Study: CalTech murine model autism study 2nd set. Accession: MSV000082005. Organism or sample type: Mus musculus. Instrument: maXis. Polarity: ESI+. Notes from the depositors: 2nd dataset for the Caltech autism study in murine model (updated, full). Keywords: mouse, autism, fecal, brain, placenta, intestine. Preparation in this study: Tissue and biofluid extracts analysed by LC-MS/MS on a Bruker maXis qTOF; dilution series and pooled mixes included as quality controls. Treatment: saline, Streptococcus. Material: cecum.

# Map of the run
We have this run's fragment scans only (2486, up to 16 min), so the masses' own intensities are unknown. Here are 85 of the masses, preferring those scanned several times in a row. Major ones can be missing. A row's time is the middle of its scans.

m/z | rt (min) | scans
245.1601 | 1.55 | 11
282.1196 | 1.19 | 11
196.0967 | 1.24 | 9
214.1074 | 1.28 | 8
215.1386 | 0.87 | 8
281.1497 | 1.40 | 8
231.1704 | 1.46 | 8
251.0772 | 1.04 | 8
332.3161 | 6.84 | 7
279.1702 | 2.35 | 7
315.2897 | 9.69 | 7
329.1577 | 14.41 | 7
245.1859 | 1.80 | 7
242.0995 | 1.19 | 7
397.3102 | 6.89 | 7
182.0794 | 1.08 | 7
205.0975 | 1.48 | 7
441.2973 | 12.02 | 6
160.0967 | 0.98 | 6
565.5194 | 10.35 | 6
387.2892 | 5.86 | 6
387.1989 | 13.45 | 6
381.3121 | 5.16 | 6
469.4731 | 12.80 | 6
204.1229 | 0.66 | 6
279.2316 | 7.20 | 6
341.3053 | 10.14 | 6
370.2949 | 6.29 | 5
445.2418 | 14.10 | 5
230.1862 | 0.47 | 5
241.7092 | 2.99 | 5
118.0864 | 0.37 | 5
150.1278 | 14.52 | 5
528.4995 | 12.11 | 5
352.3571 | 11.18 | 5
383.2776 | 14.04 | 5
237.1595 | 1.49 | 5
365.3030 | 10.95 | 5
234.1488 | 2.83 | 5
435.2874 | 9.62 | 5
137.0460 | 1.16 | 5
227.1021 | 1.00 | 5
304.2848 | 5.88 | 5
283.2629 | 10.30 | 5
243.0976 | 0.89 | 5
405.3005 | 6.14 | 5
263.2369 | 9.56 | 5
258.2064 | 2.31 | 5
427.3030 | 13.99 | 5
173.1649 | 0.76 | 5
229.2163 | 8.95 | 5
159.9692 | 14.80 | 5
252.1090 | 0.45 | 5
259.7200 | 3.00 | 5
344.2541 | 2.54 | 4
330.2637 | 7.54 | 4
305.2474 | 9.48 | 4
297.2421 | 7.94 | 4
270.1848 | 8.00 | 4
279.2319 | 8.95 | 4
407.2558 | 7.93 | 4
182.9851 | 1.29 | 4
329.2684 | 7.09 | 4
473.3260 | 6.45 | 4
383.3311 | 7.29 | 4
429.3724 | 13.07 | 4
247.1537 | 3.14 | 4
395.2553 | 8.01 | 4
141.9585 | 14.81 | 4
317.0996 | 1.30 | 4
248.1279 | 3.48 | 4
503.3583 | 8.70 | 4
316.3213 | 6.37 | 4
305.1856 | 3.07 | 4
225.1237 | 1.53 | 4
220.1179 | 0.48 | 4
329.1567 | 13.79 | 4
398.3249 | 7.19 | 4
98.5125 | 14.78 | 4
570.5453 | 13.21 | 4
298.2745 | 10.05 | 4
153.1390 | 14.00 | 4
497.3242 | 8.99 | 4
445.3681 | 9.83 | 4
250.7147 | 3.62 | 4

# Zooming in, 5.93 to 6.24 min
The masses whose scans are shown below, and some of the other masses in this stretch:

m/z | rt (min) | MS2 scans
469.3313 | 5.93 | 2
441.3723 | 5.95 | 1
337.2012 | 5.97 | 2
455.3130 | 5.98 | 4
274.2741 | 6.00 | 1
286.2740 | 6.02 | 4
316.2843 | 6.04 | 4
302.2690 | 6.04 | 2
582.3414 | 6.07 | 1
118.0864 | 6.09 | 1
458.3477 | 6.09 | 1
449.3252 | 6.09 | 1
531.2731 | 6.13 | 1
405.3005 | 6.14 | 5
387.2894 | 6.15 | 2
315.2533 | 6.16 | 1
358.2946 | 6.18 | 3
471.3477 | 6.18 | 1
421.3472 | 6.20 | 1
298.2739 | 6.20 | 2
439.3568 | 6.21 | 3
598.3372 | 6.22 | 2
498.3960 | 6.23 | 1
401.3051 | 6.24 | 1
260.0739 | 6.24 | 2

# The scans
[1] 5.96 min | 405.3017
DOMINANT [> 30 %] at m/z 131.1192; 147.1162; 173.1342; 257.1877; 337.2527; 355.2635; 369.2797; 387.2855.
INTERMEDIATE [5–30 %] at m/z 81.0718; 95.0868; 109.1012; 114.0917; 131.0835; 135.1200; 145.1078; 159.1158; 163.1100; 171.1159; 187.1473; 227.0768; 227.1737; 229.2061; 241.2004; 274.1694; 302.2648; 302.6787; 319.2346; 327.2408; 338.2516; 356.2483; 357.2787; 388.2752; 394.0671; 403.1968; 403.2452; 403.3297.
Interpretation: Ion formula probably C25H41O4+.

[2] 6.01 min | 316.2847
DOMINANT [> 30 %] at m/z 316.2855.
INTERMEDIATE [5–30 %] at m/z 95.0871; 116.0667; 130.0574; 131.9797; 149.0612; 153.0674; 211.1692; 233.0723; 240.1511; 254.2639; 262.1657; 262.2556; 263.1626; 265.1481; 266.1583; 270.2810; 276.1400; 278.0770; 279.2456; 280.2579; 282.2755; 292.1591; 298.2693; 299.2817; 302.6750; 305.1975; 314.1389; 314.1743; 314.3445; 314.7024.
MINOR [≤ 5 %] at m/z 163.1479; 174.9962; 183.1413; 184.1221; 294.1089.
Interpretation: Composition C18H38NO3+; not identified further.

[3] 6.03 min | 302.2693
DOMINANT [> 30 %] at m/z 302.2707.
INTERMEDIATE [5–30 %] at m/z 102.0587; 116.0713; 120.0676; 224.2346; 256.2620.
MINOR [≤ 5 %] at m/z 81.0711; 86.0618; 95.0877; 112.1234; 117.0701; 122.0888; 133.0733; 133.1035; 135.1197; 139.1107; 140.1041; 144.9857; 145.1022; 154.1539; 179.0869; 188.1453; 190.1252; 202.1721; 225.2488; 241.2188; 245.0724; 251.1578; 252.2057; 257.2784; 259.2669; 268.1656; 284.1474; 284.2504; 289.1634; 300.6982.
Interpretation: Composition C17H36NO3+; not identified further.

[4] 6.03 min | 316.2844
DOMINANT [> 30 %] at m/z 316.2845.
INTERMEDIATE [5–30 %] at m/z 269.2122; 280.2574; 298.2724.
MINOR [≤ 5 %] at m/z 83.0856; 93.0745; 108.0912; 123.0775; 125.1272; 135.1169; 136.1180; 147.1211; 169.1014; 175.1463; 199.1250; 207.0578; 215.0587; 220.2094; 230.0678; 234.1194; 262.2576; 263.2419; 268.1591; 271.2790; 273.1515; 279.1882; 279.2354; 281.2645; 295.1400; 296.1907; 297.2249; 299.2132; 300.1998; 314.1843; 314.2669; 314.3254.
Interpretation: Ion formula probably C18H38NO3+.

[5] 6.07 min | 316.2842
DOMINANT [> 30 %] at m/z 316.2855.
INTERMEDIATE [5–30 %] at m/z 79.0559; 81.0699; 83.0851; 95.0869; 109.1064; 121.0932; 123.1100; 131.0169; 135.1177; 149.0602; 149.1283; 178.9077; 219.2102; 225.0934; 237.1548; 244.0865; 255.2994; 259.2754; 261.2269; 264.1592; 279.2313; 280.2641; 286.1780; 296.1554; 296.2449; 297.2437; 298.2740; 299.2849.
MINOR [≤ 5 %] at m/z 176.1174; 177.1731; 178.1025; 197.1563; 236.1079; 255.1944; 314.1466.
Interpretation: Ion formula probably C18H38NO3+.

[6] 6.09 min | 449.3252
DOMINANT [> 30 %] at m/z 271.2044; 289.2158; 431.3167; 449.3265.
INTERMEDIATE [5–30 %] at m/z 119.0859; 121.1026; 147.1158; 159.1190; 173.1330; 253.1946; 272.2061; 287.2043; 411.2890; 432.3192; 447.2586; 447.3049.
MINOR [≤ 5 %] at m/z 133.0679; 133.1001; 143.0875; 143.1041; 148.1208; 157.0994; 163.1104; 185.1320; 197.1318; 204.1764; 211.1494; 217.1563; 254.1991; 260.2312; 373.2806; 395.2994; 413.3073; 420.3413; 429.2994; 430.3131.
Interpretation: Ion C27H45O5+, likely [M+H]+ of C27H44O5; structure open. Estimated probability 0.95. Likely class: Steroids and steroid derivatives.
Annotated peaks: 119.0859 C9H11+; 121.1026 C9H13+; 173.1330 C13H17+; 185.1320 C14H17+; 197.1318 C15H17+; 211.1494 C16H19+; 271.2044 C19H27O+; 289.2158 C19H29O2+; 413.3073 C27H41O3+; 431.3167 C27H43O4+; 449.3265 C27H45O5+ (precursor)

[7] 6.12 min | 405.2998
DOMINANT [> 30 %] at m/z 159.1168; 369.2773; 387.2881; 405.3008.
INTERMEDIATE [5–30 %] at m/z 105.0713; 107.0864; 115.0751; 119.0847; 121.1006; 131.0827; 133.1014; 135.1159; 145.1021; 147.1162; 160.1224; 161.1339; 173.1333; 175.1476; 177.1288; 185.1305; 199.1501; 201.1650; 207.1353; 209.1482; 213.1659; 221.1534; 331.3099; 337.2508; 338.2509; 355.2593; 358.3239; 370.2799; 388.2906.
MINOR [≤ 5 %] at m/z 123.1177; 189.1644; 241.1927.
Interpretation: Ion C25H41O4+, likely [M+H]+ of C25H40O4; structure open. Estimated probability 0.95. Likely class: Steroids and steroid derivatives.
Annotated peaks: 105.0713 C8H9+; 107.0864 C8H11+; 115.0751 C6H11O2+; 119.0847 C9H11+; 121.1006 C9H13+; 123.1177 C9H15+; 133.1014 C10H13+; 135.1159 C10H15+; 145.1021 C11H13+; 147.1162 C11H15+; 159.1168 C12H15+; 161.1339 C12H17+; 173.1333 C13H17+; 175.1476 C13H19+; 177.1288 C12H17O+; 189.1644 C14H21+; 201.1650 C15H21+; 221.1534 C14H21O2+; 337.2508 C24H33O+; 369.2773 C25H37O2+; 387.2881 C25H39O3+; 405.3008 C25H41O4+ (precursor)

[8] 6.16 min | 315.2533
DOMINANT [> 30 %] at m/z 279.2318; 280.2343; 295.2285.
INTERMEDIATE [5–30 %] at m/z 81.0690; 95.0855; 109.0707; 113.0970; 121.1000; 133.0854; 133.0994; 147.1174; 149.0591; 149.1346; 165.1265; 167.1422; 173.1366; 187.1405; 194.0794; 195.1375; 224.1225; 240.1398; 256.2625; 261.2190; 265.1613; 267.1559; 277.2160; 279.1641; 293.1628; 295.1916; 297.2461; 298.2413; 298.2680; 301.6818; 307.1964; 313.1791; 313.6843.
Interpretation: Ion C18H35O4+, likely [M+H]+ of C18H34O4; structure open.

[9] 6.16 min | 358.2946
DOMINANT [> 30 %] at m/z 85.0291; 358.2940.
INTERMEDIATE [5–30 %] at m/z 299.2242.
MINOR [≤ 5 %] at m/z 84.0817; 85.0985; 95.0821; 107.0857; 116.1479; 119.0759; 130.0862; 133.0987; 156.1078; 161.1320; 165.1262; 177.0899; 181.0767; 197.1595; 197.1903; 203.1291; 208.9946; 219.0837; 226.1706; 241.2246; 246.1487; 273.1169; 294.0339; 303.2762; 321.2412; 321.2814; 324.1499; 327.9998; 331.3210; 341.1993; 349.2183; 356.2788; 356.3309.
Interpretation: Ion formula probably C20H40NO4+. Estimated probability 0.75.
Annotated peaks: 84.0817 C5H10N+; 85.0291 C4H5O2+; 107.0857 C8H11+; 130.0862 C6H12NO2+; 161.1320 C12H17+; 197.1903 C13H25O+; 203.1291 C10H19O4+; 299.2242 C17H31O4+; 358.2940 C20H40NO4+ (precursor)

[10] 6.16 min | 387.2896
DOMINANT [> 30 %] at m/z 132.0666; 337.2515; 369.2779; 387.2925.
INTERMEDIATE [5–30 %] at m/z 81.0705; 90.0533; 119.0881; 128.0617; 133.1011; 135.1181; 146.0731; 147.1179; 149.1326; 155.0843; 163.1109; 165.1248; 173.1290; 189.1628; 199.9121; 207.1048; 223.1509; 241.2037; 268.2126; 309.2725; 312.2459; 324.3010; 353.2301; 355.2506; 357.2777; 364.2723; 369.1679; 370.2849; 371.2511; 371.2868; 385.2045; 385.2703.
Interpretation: Appears at about the same time as scan 7, and together they fit one molecule, C25H40O4, as [M+H]+ there and [M+H-H2O]+ here. That would make the ion C25H39O3+.

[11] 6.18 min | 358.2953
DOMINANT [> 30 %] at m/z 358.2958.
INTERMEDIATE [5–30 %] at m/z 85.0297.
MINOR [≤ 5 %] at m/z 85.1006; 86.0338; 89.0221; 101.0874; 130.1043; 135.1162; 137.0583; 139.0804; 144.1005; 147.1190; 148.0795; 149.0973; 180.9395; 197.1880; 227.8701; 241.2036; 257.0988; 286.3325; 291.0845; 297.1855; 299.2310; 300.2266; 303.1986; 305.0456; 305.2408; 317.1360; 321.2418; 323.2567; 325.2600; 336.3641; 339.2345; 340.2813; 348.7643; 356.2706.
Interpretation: Ion formula probably C20H40NO4+. Estimated probability 0.81.
Annotated peaks: 85.0297 C4H5O2+; 85.1006 C6H13+; 135.1162 C10H15+; 149.0973 C10H13O+; 323.2567 C20H35O3+; 358.2958 C20H40NO4+ (precursor)

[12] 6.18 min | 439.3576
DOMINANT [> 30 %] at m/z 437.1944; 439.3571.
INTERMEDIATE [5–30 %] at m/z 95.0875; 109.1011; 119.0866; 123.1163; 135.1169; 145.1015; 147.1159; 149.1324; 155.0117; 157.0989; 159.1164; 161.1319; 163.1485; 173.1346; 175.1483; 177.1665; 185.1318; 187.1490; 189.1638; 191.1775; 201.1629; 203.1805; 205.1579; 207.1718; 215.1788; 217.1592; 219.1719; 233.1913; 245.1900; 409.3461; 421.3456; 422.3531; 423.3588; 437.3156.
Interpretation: Composition C30H47O2+; not identified further. Estimated probability 1.00.
Annotated peaks: 109.1011 C8H13+; 119.0866 C9H11+; 123.1163 C9H15+; 135.1169 C10H15+; 145.1015 C11H13+; 147.1159 C11H15+; 149.1324 C11H17+; 159.1164 C12H15+; 161.1319 C12H17+; 163.1485 C12H19+; 175.1483 C13H19+; 185.1318 C14H17+; 187.1490 C14H19+; 189.1638 C14H21+; 201.1629 C15H21+; 203.1805 C15H23+; 205.1579 C14H21O+; 215.1788 C16H23+; 217.1592 C15H21O+; 233.1913 C16H25O+; 245.1900 C17H25O+; 409.3461 C29H45O+; 421.3456 C30H45O+; 422.3531 C30H46O+•; 439.3571 C30H47O2+ (precursor)

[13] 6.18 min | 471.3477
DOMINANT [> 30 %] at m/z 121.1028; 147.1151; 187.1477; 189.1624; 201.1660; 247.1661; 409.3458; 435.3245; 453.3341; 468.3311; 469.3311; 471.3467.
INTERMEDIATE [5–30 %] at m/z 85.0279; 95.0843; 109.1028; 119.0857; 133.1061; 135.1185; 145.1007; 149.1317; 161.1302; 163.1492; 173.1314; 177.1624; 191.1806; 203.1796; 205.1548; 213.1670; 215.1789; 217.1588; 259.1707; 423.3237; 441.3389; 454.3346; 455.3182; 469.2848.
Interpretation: Composition C30H47O4+; not identified further.

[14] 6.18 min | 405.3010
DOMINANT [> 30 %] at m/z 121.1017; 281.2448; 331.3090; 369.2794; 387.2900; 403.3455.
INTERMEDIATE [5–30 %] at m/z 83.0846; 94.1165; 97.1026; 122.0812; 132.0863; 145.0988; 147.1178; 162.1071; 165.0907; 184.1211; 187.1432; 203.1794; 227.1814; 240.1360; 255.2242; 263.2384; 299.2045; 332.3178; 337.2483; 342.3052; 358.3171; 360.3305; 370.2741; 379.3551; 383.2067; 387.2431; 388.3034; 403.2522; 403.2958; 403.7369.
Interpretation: Composition C25H41O4+; not identified further.

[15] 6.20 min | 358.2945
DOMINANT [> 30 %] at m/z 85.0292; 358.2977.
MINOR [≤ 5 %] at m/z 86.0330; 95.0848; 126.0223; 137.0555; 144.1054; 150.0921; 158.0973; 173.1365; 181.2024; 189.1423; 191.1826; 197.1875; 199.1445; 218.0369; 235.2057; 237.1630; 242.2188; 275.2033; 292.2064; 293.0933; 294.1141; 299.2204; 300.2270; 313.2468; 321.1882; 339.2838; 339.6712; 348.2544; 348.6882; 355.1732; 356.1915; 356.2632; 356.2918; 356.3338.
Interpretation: Ion formula probably C20H40NO4+. Estimated probability 0.75. Likely class: Fatty Acyls.
Annotated peaks: 85.0292 C4H5O2+; 95.0848 C7H11+; 150.0921 C9H12NO+; 158.0973 C11H12N+; 299.2204 C17H31O4+; 358.2977 C20H40NO4+ (precursor)

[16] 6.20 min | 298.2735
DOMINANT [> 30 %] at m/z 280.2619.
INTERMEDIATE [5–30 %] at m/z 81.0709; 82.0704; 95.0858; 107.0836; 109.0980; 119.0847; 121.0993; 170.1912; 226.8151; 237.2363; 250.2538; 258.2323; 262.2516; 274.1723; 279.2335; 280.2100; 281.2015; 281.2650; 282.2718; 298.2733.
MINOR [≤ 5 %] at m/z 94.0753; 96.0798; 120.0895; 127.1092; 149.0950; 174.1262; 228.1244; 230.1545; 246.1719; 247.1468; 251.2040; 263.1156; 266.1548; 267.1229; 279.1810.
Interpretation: Ion C18H36NO2+, likely [M+H]+ of C18H35NO2; structure open. Estimated probability 0.83.
Annotated peaks: 81.0709 C6H9+; 95.0858 C7H11+; 119.0847 C9H11+; 170.1912 C11H24N+; 250.2538 C17H32N+; 262.2516 C18H32N+; 280.2619 C18H34NO+; 298.2733 C18H36NO2+ (precursor)

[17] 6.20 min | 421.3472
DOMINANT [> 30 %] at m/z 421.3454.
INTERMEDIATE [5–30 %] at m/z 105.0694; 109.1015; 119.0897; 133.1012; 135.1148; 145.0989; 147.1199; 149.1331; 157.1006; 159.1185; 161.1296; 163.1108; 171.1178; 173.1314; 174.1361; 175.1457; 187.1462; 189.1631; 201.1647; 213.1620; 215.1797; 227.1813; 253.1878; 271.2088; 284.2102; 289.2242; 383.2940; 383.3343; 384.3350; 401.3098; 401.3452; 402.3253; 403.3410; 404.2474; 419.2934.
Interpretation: Composition C30H45O+; not identified further.

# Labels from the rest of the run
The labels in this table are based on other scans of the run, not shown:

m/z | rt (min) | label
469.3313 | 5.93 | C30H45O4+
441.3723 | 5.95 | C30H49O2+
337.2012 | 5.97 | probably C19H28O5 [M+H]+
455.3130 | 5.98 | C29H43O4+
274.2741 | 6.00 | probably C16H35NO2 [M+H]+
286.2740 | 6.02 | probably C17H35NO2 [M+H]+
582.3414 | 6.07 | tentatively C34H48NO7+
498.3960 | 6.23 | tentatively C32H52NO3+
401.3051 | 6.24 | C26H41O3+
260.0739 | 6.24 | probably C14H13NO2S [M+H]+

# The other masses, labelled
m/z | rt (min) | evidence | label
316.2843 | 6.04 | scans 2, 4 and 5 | probably C18H38NO3+
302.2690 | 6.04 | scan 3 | probably C17H36NO3+
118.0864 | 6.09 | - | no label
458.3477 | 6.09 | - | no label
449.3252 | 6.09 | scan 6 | probably C27H44O5 [M+H]+
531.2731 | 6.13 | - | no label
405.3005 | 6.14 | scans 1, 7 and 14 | probably C25H40O4 [M+H]+
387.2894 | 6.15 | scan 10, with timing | probably [M+H-H2O]+ of the molecule that gives 405.3005 (C25H40O4)
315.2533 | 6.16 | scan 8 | probably C18H34O4 [M+H]+
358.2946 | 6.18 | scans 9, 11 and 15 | tentatively C20H40NO4+
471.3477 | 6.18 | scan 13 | probably C30H47O4+
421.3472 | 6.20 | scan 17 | probably C30H45O+
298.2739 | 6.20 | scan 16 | probably C18H35NO2 [M+H]+
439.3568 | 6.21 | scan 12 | C30H47O2+
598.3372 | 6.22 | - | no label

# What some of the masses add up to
- At 6.14 min, 2 masses probably come from one molecule, C25H40O4: 405.3005 [M+H]+ and 387.2894 [M+H-H2O]+.